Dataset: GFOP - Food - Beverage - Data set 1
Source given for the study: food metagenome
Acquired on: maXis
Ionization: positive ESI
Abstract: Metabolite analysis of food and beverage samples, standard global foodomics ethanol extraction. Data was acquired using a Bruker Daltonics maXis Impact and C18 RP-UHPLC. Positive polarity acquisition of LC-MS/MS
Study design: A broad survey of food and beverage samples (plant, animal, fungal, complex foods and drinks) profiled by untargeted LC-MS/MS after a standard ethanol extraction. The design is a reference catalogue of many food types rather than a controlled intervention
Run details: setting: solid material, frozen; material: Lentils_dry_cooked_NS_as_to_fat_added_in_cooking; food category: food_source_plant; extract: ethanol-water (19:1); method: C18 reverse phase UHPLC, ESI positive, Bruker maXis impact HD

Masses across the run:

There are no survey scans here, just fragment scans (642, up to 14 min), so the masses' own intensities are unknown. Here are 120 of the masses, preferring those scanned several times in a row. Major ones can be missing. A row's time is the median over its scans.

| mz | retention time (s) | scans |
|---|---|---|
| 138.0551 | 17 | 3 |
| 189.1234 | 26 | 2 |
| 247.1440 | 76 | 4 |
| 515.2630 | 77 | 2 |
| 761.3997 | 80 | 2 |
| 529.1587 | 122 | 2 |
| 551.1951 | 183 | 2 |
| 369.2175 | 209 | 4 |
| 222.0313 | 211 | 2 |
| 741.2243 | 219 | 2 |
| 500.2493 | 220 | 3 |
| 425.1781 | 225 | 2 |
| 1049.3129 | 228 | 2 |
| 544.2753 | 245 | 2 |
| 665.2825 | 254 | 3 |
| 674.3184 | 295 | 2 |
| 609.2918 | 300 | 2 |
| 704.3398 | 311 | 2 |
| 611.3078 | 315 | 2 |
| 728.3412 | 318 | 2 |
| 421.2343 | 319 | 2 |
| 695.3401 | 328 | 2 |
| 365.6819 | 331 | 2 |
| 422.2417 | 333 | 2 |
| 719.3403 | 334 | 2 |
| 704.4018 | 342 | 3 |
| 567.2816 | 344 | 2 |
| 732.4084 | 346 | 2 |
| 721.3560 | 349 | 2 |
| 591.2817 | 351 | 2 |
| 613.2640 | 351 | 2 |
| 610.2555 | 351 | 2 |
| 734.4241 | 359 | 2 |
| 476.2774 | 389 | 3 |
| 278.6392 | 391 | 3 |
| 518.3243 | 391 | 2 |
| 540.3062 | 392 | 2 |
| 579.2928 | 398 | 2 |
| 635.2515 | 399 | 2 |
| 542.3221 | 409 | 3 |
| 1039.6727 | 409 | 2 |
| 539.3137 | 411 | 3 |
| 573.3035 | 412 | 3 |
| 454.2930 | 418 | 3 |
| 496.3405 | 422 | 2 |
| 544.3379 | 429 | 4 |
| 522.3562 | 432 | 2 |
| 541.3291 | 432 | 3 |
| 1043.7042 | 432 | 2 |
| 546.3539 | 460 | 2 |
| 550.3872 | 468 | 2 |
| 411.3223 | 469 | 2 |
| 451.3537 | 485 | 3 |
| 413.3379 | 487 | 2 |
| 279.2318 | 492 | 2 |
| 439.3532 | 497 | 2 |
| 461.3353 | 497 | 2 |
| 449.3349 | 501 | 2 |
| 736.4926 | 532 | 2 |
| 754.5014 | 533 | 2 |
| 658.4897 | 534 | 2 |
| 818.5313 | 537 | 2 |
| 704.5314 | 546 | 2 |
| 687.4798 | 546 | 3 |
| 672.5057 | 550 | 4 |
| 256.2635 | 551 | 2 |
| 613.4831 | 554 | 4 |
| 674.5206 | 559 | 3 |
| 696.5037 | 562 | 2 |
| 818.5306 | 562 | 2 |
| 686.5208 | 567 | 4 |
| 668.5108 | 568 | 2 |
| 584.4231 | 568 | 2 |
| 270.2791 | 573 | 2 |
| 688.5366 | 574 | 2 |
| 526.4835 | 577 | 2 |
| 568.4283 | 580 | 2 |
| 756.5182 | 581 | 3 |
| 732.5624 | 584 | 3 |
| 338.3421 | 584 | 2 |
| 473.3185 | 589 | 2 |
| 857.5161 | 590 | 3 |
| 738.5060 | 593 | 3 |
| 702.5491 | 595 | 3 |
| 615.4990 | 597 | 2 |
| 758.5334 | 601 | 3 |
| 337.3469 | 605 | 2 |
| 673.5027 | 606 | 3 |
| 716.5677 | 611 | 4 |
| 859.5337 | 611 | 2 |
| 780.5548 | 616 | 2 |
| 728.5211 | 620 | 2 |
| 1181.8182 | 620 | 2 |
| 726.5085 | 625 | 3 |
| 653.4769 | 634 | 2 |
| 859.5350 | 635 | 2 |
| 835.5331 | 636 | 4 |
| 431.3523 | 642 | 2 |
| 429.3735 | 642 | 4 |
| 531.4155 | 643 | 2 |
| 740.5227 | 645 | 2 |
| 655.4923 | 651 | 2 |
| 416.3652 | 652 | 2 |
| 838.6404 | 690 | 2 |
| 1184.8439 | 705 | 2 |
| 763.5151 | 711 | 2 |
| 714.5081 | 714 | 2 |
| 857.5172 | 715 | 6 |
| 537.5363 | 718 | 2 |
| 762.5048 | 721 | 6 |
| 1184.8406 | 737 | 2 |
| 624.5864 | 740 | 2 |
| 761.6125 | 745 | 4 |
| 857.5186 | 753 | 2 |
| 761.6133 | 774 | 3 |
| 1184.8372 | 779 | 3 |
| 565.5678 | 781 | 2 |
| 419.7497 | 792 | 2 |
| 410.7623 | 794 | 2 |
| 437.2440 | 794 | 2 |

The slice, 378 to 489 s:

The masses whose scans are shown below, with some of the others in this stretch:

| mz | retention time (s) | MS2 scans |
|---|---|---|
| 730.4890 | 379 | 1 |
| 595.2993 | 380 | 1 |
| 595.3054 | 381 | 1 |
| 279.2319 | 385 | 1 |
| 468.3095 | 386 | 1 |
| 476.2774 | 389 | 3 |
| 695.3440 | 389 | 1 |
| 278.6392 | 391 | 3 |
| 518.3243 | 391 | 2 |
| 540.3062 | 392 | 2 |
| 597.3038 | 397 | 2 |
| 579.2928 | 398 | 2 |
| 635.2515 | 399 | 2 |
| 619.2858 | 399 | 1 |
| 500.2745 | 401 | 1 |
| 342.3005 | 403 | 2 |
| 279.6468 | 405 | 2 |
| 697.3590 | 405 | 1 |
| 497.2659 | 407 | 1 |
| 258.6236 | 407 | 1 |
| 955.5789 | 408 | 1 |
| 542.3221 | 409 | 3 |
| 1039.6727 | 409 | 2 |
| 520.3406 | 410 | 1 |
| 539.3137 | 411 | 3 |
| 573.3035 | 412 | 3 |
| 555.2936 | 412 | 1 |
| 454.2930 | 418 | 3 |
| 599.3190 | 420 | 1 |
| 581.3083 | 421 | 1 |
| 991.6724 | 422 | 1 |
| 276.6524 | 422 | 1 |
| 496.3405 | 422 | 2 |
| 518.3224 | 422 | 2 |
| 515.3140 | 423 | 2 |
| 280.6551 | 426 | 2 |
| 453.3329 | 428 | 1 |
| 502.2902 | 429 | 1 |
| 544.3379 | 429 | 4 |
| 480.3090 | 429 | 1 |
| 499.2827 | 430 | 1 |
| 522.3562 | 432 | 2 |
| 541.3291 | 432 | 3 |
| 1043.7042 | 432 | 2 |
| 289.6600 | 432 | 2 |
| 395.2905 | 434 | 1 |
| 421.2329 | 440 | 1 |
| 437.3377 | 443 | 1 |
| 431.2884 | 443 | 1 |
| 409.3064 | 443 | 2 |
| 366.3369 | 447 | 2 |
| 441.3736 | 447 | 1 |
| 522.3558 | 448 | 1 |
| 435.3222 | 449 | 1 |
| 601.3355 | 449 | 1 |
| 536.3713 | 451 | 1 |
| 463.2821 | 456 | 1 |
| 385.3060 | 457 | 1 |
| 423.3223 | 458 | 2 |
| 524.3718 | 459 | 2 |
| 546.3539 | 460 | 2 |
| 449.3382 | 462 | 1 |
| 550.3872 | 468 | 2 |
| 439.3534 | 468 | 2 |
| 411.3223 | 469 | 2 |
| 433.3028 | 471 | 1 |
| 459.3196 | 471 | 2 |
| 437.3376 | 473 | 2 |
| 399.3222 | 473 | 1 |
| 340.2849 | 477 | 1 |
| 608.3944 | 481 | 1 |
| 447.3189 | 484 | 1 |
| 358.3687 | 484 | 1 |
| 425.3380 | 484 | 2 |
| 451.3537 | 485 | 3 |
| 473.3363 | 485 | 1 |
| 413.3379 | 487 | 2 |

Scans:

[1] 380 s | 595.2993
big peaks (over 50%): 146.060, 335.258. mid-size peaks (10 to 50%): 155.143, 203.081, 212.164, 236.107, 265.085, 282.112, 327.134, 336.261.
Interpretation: Unassigned.

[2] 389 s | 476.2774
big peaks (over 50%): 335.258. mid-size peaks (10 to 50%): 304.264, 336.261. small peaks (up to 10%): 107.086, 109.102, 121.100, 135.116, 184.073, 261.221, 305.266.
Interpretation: Composition C23H43NO7P+; not identified further. Estimated probability 1.00. Likely class: Glycerophospholipids.
Assigned peaks: 107.086 = C8H11+; 109.102 = C8H13+; 184.073 = C5H15NO4P+; 261.221 = C18H29O+; 304.264 = C20H34NO+; 335.258 = C21H35O3+

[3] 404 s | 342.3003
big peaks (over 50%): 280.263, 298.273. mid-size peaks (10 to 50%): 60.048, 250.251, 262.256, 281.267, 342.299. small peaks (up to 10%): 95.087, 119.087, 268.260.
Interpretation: Composition C20H40NO3+; not identified further. A better scan would help confirm this.

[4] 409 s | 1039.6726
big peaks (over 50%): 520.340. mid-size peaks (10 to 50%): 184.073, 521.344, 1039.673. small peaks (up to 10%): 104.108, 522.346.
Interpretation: Best ion formula, uncertain: C52H101N2O14P2+. Some main peaks are unassigned, so the spectrum may be mixed.

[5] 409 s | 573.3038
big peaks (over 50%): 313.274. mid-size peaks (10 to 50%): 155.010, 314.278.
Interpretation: Probably LPI 16:0, C25H49O12P, as [M+H]+. Estimated probability 0.90.
Assigned peaks: 155.010 = C3H8O5P+; 313.274 = C19H37O3+

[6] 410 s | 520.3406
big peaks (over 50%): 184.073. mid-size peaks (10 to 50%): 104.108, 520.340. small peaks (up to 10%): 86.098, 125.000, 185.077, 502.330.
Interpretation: LPC 18:2, C26H50NO7P, [M+H]+; lysophosphatidylcholine by its class-specific fragments. Double-bond position and branching are not determined.
Assigned peaks: 86.098 = C5H12N+; 104.108 = C5H14NO+; 125.000 = C2H6O4P+; 184.073 = C5H15NO4P+; 502.330 = C26H49NO6P+; 520.340 = precursor

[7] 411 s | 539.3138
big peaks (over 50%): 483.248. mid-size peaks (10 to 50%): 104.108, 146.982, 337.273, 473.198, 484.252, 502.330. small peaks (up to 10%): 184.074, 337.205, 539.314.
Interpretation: Best ion formula, uncertain: C29H48O7P+. This ion alone may not settle the call.

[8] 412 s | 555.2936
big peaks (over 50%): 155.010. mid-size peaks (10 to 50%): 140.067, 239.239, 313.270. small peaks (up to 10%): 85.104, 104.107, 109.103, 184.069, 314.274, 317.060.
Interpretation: Probably LPI 16:0, C25H49O12P, as [M+H-H2O]+. A better scan would help confirm this. Estimated probability 0.70.
Assigned peaks: 155.010 = C3H8O5P+; 239.239 = C16H31O+

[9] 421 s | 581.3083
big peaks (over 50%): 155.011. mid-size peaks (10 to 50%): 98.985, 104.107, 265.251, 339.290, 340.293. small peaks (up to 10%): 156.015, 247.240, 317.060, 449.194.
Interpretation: A weak lead: LPI 18:1, C27H51O12P, [M+H-H2O]+. Estimated probability 0.52.
Assigned peaks: 98.985 = H4O4P+; 155.011 = C3H8O5P+; 339.290 = C21H39O3+; 449.194 = C20H34O9P+

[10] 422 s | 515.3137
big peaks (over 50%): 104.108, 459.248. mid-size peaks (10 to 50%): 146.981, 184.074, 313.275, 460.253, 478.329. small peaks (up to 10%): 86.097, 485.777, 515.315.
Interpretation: Low-mass fragments fit 104.108 C5H14NO+, 86.097 C5H12N+. Possible markers: 104.108 (choline).

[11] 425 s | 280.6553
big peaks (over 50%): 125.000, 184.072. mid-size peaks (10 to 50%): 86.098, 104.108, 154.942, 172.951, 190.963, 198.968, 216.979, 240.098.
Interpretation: Likely inorganic or metal-containing ion. A better scan would help confirm this. Estimated probability 0.78.

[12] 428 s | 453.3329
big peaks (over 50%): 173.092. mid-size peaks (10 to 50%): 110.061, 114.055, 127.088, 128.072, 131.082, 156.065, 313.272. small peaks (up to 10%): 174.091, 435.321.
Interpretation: Best ion formula, uncertain: C25H45N2O5+. Estimated probability 0.77.
Assigned peaks: 110.061 = C6H8NO+; 114.055 = C5H8NO2+; 127.088 = C6H11N2O+; 131.082 = C5H11N2O2+; 173.092 = C7H13N2O3+; 174.091 = C11H12NO+

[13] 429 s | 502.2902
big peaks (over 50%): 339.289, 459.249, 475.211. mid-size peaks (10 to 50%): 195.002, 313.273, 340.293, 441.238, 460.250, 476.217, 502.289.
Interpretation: C23H46NNaO7P+; most likely C23H46NO7P as [M+Na]+. No structure assigned.

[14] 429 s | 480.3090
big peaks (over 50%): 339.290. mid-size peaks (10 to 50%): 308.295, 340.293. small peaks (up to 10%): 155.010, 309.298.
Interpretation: Appears at about the same time as scan 13, and the two masses fit one molecule, C23H46NO7P, as [M+Na]+ there and [M+H]+ here. Level 3: LPE 18:1 | C23H46NO7P | [M+H]+. Double-bond position and branching are not determined.
Assigned peaks: 308.295 = C20H38NO+; 339.290 = C21H39O3+

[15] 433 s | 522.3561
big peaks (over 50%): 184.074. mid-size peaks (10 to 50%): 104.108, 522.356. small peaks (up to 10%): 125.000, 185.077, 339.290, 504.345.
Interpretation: lysophosphatidylcholine; LPC 18:1; C26H52NO7P; [M+H]+. The chain is known only by its carbons and double bonds.
Assigned peaks: 104.108 = C5H14NO+; 125.000 = C2H6O4P+; 184.074 = C5H15NO4P+; 339.290 = C21H39O3+; 504.345 = C26H51NO6P+; 522.356 = precursor

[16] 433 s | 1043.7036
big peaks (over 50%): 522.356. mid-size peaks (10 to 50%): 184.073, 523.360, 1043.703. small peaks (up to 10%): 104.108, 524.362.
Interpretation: Comes out with scan 15, and together they fit one molecule, C26H52NO7P, as [M+H]+ there and [2M+H]+ here. So this ion is probably C52H105N2O14P2+.

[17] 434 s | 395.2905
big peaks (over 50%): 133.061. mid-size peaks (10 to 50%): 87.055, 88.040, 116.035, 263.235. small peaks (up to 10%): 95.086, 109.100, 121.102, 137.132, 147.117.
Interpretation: [M+H]+ of FA 18:2 amide of asparagine, C22H38N2O4; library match, given at the level the spectrum supports.
Assigned peaks: 87.055 = C3H7N2O+; 88.040 = C3H6NO2+; 95.086 = C7H11+; 116.035 = C4H6NO3+; 121.102 = C9H13+; 133.061 = C4H9N2O3+; 137.132 = C10H17+; 147.117 = C11H15+; 263.235 = C13H31N2O3+

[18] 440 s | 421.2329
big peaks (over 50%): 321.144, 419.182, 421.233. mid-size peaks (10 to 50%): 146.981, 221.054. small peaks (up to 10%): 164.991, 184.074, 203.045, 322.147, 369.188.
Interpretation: Composition C18H39NaO7P+; not identified further. A better scan would help confirm this.

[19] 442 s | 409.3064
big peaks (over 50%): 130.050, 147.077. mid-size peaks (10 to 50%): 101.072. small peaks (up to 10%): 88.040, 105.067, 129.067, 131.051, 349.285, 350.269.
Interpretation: A weak lead: FA 18:2 amide of glutamine, C23H40N2O4, [M+H]+. Estimated probability 0.51.
Assigned peaks: 88.040 = C3H6NO2+; 101.072 = C4H9N2O+; 105.067 = C3H9N2O2+; 129.067 = C5H9N2O2+; 130.050 = C5H8NO3+; 147.077 = C5H11N2O3+; 349.285 = C21H37N2O2+; 350.269 = C21H36NO3+

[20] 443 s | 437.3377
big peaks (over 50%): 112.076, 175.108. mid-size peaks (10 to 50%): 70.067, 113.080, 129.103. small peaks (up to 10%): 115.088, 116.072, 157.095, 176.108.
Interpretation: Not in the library, but it fragments like FA 18:2 amide of lysine offset by +27.9949 = +CO. That gives C25H44N2O4 ([M+H]+). The formula is firmer than the structure.
Assigned peaks: 112.076 = C6H10NO+; 129.103 = C6H13N2O+; 175.108 = C7H15N2O3+; 176.108 = C11H14NO+

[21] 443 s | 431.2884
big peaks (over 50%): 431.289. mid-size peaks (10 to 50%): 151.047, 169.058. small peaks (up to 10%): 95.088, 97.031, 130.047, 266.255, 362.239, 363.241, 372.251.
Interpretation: Appears at about the same time as scan 19, and the two masses fit one molecule, C23H40N2O4, as [M+H]+ there and [M+Na]+ here. The ion is then C23H40N2NaO4+.

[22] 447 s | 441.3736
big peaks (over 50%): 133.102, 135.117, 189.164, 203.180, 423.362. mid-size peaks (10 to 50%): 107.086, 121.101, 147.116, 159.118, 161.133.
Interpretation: Composition C30H49O2+; not identified further. Estimated probability 1.00.
Assigned peaks: 107.086 = C8H11+; 121.101 = C9H13+; 133.102 = C10H13+; 135.117 = C10H15+; 159.118 = C12H15+; 161.133 = C12H17+; 189.164 = C14H21+; 203.180 = C15H23+; 423.362 = C30H47O+

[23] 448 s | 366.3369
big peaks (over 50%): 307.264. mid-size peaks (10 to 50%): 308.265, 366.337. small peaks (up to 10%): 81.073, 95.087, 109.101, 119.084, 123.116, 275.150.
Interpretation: Best ion formula, uncertain: C23H44NO2+. This ion alone may not settle the call. Estimated probability 0.77.
Assigned peaks: 95.087 = C7H11+; 109.101 = C8H13+; 123.116 = C9H15+; 307.264 = C20H35O2+; 366.337 = precursor

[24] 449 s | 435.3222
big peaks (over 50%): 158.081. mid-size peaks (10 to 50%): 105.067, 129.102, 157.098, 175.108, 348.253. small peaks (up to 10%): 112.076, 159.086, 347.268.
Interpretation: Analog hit: FA 18:3 amide of glutamine | [M+H]+ | delta +28.0313 | +C2H4. So [M+H]+ of C25H42N2O4. The link is tentative.
Assigned peaks: 105.067 = C3H9N2O2+; 112.076 = C6H10NO+; 129.102 = C6H13N2O+; 157.098 = C7H13N2O2+; 158.081 = C7H12NO3+; 175.108 = C7H15N2O3+

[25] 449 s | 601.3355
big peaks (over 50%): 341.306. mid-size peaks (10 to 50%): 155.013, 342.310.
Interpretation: Probably LPI 18:0, C27H53O12P, as [M+H]+. Estimated probability 0.78.
Assigned peaks: 341.306 = C21H41O3+

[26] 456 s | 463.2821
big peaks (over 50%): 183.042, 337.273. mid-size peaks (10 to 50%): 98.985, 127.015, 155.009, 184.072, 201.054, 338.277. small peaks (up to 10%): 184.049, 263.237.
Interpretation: Composition C23H44O7P+; not identified further. A better scan would help confirm this.

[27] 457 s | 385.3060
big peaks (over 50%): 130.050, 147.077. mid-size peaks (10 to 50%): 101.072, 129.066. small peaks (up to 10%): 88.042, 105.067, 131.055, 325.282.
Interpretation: [M+H]+ of C21H40N2O4; probably Gln-C16:0, CCCCCCCCCCCCCCCC(=O)NC(CCC(N)=O)C(=O)O or a near isomer. Estimated probability 0.84.
Assigned peaks: 101.072 = C4H9N2O+; 105.067 = C3H9N2O2+; 129.066 = C5H9N2O2+; 130.050 = C5H8NO3+; 147.077 = C5H11N2O3+

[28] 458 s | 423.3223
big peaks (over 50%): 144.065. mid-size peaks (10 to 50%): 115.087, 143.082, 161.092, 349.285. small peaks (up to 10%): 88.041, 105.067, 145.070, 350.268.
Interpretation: Best ion formula, uncertain: C24H43N2O4+. This ion alone may not settle the call.

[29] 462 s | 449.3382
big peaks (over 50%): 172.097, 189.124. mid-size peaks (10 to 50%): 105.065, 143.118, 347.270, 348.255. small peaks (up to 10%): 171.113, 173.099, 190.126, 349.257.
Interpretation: C26H45N2O4+; most likely C26H44N2O4 as [M+H]+. No structure assigned. Estimated probability 0.76.
Assigned peaks: 105.065 = C3H9N2O2+; 143.118 = C7H15N2O+; 172.097 = C8H14NO3+; 189.124 = C8H17N2O3+; 347.270 = C21H35N2O2+; 348.255 = C21H34NO3+

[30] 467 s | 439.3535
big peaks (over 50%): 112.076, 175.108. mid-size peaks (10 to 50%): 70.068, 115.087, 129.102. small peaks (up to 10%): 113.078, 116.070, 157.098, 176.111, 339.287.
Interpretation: C25H47N2O4+; most likely C25H46N2O4 as [M+H]+. No structure assigned. Estimated probability 0.96. Likely class: Carboxylic acids and derivatives.
Assigned peaks: 112.076 = C6H10NO+; 115.087 = C5H11N2O+; 157.098 = C7H13N2O2+; 175.108 = C7H15N2O3+
Chance of each structure for C25H46N2O4 [M+H]+: 0.06 CCCCCCCCC=CCCCCCCCC(=O)NC(CCCNC(C)=O)C(=O)O (in silico); 0.94 none of these

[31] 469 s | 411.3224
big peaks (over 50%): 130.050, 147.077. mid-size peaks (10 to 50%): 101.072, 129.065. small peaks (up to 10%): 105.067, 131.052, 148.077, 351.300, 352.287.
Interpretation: A weak lead: FA 18:1 amide of glutamine, C23H42N2O4, [M+H]+. Estimated probability 0.61.
Assigned peaks: 101.072 = C4H9N2O+; 105.067 = C3H9N2O2+; 130.050 = C5H8NO3+; 147.077 = C5H11N2O3+; 148.077 = C9H10NO+; 352.287 = C21H38NO3+

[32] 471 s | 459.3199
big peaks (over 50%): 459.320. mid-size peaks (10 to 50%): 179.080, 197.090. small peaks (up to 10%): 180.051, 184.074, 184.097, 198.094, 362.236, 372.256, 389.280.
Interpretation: Composition C25H44N2NaO4+; not identified further. This ion alone may not settle the call.

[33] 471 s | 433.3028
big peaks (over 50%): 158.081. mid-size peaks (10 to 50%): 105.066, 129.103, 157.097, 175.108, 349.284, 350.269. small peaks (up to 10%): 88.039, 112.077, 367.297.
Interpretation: Elutes with scan 31, and the two masses fit one molecule, C23H42N2O4, as [M+H]+ there and [M+Na]+ here. A weak lead: FA 18:1 amide of glutamine, C23H42N2O4, [M+Na]+. This ion alone may not settle the call. Estimated probability 0.53.
Assigned peaks: 88.039 = C3H6NO2+; 105.066 = C3H9N2O2+; 129.103 = C6H13N2O+; 157.097 = C7H13N2O2+; 158.081 = C7H12NO3+; 175.108 = C7H15N2O3+; 349.284 = C19H38N2NaO2+; 350.269 = C19H37NNaO3+; 367.297 = C21H39N2O3+

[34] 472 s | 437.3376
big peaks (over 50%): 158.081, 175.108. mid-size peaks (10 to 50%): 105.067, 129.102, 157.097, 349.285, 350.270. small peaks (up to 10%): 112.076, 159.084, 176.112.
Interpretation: A weak lead: FA 18:2 amide of theanine, C25H44N2O4, [M+H]+. Estimated probability 0.52.
Assigned peaks: 105.067 = C3H9N2O2+; 112.076 = C6H10NO+; 129.102 = C6H13N2O+; 158.081 = C7H12NO3+; 175.108 = C7H15N2O3+; 350.270 = C21H36NO3+

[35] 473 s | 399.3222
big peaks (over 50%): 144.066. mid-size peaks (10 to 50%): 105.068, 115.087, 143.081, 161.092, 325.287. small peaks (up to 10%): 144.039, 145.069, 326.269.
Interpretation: C22H43N2O4+; most likely C22H42N2O4 as [M+H]+. No structure assigned. Estimated probability 0.73.
Assigned peaks: 115.087 = C5H11N2O+; 143.081 = C6H11N2O2+; 144.066 = C6H10NO3+; 161.092 = C6H13N2O3+; 325.287 = C19H37N2O2+; 326.269 = C19H36NO3+
Chance of each structure for C22H42N2O4 [M+H]+: 0.07 2-(hexadecanoylamino)-5-(methylamino)-5-oxopentanoic acid, CCCCCCCCCCCCCCCC(=O)NC(CCC(=O)NC)C(=O)O; 0.07 methyl (2S)-5-amino-2-(hexadecanoylamino)-5-oxopentanoate, CCCCCCCCCCCCCCCC(=O)NC(CCC(N)=O)C(=O)OC; 0.86 none of these

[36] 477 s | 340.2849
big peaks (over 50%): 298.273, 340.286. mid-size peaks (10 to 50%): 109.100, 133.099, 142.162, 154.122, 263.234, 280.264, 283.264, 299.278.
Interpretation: Composition C20H38NO3+; not identified further. A better scan would help confirm this.

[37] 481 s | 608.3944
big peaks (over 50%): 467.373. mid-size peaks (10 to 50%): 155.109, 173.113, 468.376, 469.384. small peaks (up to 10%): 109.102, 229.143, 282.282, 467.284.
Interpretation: Composition C30H59NO9P+; not identified further. Estimated probability 1.00. Likely class: Glycerophospholipids.
Assigned peaks: 109.102 = C8H13+; 467.373 = C28H51O5+; 469.384 = C28H54O3P+

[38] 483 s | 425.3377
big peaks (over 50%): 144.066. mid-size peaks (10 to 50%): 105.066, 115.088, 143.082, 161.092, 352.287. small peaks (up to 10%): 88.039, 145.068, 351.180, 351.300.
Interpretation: A weak lead: FA 19:1 amide of glutamine, C24H44N2O4, [M+H]+. Estimated probability 0.51.
Assigned peaks: 88.039 = C3H6NO2+; 105.066 = C3H9N2O2+; 115.088 = C5H11N2O+; 143.082 = C6H11N2O2+; 144.066 = C6H10NO3+; 161.092 = C6H13N2O3+; 352.287 = C21H38NO3+

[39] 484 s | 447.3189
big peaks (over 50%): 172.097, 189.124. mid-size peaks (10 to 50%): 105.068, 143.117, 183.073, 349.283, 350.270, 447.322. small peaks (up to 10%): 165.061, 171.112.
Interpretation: Comes out with scan 38, and the two masses fit one molecule, C24H44N2O4, as [M+H]+ there and [M+Na]+ here. A weak lead: FA 19:1 amide of glutamine, C24H44N2O4, [M+Na]+. This ion alone may not settle the call. Estimated probability 0.50.
Assigned peaks: 172.097 = C8H14NO3+; 189.124 = C8H17N2O3+; 349.283 = C19H38N2NaO2+; 350.270 = C21H36NO3+; 447.322 = precursor

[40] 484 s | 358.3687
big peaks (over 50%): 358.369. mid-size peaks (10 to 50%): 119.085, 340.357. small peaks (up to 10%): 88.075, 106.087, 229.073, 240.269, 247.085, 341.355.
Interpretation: Composition C22H48NO2+; not identified further.

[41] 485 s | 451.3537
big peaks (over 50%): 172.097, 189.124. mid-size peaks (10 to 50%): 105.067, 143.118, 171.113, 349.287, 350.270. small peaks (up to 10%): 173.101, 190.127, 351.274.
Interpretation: C26H47N2O4+; most likely C26H46N2O4 as [M+H]+. No structure assigned. Estimated probability 0.96.
Assigned peaks: 105.067 = C3H9N2O2+; 143.118 = C7H15N2O+; 171.113 = C8H15N2O2+; 172.097 = C8H14NO3+; 189.124 = C8H17N2O3+; 349.287 = C21H37N2O2+; 350.270 = C21H36NO3+

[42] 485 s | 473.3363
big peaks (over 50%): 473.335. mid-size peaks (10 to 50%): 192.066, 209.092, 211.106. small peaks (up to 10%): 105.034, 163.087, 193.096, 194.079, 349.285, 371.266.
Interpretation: Comes out with scan 41, and the two masses fit one molecule, C26H46N2O4, as [M+H]+ there and [M+Na]+ here. The ion is then C26H46N2NaO4+.
Assigned peaks: 105.034 = C7H5O+; 163.087 = C9H11N2O+; 192.066 = C10H10NO3+; 193.096 = C8H14N2NaO2+; 194.079 = C8H13NNaO3+; 211.106 = C8H16N2NaO3+; 349.285 = C19H38N2NaO2+; 473.335 = precursor

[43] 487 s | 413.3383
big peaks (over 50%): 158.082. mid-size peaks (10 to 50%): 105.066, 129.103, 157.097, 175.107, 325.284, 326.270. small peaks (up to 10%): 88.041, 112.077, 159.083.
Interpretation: Low-mass fragments fit 158.082 C7H12NO3+, 129.103 C6H13N2O+, 112.077 C6H10NO+, 105.066 C3H9N2O2+.

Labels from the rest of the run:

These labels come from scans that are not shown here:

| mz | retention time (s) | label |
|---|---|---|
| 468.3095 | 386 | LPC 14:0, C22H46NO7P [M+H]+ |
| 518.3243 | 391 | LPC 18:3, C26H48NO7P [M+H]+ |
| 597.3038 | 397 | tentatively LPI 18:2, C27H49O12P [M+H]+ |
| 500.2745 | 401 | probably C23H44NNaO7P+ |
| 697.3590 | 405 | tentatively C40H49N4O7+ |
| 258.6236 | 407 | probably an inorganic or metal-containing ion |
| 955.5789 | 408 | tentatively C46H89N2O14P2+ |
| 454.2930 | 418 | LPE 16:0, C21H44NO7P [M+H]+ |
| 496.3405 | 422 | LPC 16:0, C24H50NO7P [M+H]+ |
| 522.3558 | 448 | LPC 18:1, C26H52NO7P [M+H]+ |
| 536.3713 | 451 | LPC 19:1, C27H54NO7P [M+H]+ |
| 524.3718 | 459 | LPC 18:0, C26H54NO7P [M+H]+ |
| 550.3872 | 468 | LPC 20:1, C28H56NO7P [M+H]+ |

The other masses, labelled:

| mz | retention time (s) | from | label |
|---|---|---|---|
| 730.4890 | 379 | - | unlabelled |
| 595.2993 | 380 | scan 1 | unlabelled |
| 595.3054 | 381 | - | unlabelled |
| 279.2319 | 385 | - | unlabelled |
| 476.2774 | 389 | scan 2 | C23H43NO7P+ |
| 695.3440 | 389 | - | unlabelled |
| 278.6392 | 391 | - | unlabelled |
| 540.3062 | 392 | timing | probably [M+Na]+ of the molecule that gives 518.3243 (LPC 18:3) |
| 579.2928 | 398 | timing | probably [M+H-H2O]+ of the molecule that gives 597.3038 (tentatively LPI 18:2) |
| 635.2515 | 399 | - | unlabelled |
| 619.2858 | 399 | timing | probably [M+Na]+ of the molecule that gives 597.3038 (tentatively LPI 18:2) |
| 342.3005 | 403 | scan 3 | probably C20H40NO3+ |
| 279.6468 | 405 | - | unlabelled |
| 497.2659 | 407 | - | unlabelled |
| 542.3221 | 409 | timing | probably [M+Na]+ of the molecule that gives 520.3406 (LPC 18:2) |
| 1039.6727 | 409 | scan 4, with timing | probably [2M+H]+ of the molecule that gives 520.3406 (LPC 18:2) |
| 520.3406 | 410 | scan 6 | LPC 18:2, C26H50NO7P [M+H]+ |
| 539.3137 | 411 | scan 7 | tentatively C29H48O7P+ |
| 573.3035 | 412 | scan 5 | likely LPI 16:0, C25H49O12P [M+H]+ |
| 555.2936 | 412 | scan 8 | likely LPI 16:0, C25H49O12P [M+H-H2O]+ |
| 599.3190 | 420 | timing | probably [M+H]+ of the molecule that gives 581.3083 (tentatively LPI 18:1) |
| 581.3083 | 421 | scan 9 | tentatively LPI 18:1, C27H51O12P [M+H-H2O]+ |
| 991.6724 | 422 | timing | probably [2M+H]+ of the molecule that gives 496.3405 (LPC 16:0) |
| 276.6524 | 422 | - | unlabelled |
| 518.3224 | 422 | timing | probably [M+Na]+ of the molecule that gives 496.3405 (LPC 16:0) |
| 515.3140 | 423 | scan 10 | unlabelled |
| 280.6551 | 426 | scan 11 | probably an inorganic or metal-containing ion |
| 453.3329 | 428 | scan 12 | tentatively C25H45N2O5+ |
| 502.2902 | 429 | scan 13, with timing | probably [M+Na]+ of the molecule that gives 480.3090 (LPE 18:1) |
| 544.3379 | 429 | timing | probably [M+Na]+ of the molecule that gives 522.3562 (LPC 18:1) |
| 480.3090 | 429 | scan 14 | LPE 18:1, C23H46NO7P [M+H]+ |
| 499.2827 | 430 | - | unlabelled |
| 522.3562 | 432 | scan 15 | LPC 18:1, C26H52NO7P [M+H]+ |
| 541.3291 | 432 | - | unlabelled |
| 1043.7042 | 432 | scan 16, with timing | probably [2M+H]+ of the molecule that gives 522.3562 (LPC 18:1) |
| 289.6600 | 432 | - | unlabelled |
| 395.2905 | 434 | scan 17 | putatively FA 18:2 amide of asparagine, C22H38N2O4 [M+H]+ |
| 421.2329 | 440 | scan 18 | probably C18H39NaO7P+ |
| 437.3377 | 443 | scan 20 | probably C25H44N2O4 [M+H]+ |
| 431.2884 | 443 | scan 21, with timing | probably [M+Na]+ of the molecule that gives 409.3064 (tentatively FA 18:2 amide of glutamine) |
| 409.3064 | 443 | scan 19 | tentatively FA 18:2 amide of glutamine, C23H40N2O4 [M+H]+ |
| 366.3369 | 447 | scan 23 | tentatively C23H44NO2+ |
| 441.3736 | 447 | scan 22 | C30H49O2+ |
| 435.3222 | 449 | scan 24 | probably C25H42N2O4 [M+H]+ |
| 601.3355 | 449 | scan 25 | likely LPI 18:0, C27H53O12P [M+H]+ |
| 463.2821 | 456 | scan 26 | probably C23H44O7P+ |
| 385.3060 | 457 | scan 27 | likely Gln-C16:0 or an isomer, C21H40N2O4 [M+H]+ |
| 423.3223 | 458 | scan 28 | tentatively C24H43N2O4+ |
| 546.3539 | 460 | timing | probably [M+Na]+ of the molecule that gives 524.3718 (LPC 18:0) |
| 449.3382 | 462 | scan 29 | probably C26H44N2O4 [M+H]+ |
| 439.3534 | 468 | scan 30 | probably C25H46N2O4 [M+H]+ |
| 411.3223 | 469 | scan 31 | tentatively FA 18:1 amide of glutamine, C23H42N2O4 [M+H]+ |
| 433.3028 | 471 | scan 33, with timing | probably [M+Na]+ of the molecule that gives 411.3223 (tentatively FA 18:1 amide of glutamine) |
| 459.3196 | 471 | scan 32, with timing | probably [M+Na]+ of the molecule that gives 437.3376 (tentatively FA 18:2 amide of theanine) |
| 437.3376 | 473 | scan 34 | tentatively FA 18:2 amide of theanine, C25H44N2O4 [M+H]+ |
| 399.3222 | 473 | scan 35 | probably C22H42N2O4 [M+H]+ |
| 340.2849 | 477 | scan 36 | probably C20H38NO3+ |
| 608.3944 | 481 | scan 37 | C30H59NO9P+ |
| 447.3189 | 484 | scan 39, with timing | probably [M+Na]+ of the molecule that gives 425.3380 (tentatively FA 19:1 amide of glutamine) |
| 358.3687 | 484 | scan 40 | probably C22H48NO2+ |
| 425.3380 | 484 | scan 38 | tentatively FA 19:1 amide of glutamine, C24H44N2O4 [M+H]+ |
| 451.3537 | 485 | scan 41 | probably C26H46N2O4 [M+H]+ |
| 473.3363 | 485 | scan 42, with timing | probably [M+Na]+ of the molecule that gives 451.3537 (C26H46N2O4) |
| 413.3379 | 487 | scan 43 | unlabelled |

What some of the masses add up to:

- At 391 s, 2 masses probably come from one molecule, LPC 18:3 (C26H48NO7P): 518.3243 [M+H]+ and 540.3062 [M+Na]+.
- At 397 s, 3 masses probably come from one molecule, tentatively LPI 18:2 (C27H49O12P): 597.3038 [M+H]+, 619.2858 [M+Na]+ and 579.2928 [M+H-H2O]+.
- At 410 s, 3 masses probably come from one molecule, LPC 18:2 (C26H50NO7P): 520.3406 [M+H]+, 542.3221 [M+Na]+ and 1039.6727 [2M+H]+.
- At 421 s, 2 masses probably come from one molecule, tentatively LPI 18:1 (C27H51O12P): 581.3083 [M+H-H2O]+ and 599.3190 [M+H]+.
- At 422 s, 3 masses probably come from one molecule, LPC 16:0 (C24H50NO7P): 496.3405 [M+H]+, 518.3224 [M+Na]+ and 991.6724 [2M+H]+.
- At 429 s, 2 masses probably come from one molecule, LPE 18:1 (C23H46NO7P): 480.3090 [M+H]+ and 502.2902 [M+Na]+.
- At 432 s, 3 masses probably come from one molecule, LPC 18:1 (C26H52NO7P): 522.3562 [M+H]+, 544.3379 [M+Na]+ and 1043.7042 [2M+H]+.
- At 443 s, 2 masses probably come from one molecule, tentatively FA 18:2 amide of glutamine (C23H40N2O4): 409.3064 [M+H]+ and 431.2884 [M+Na]+.
- At 459 s, 2 masses probably come from one molecule, LPC 18:0 (C26H54NO7P): 524.3718 [M+H]+ and 546.3539 [M+Na]+.
- At 469 s, 2 masses probably come from one molecule, tentatively FA 18:1 amide of glutamine (C23H42N2O4): 411.3223 [M+H]+ and 433.3028 [M+Na]+.
- At 473 s, 2 masses probably come from one molecule, tentatively FA 18:2 amide of theanine (C25H44N2O4): 437.3376 [M+H]+ and 459.3196 [M+Na]+.
- At 484 s, 2 masses probably come from one molecule, tentatively FA 19:1 amide of glutamine (C24H44N2O4): 425.3380 [M+H]+ and 447.3189 [M+Na]+.
- At 485 s, 2 masses probably come from one molecule, C26H46N2O4: 451.3537 [M+H]+ and 473.3363 [M+Na]+.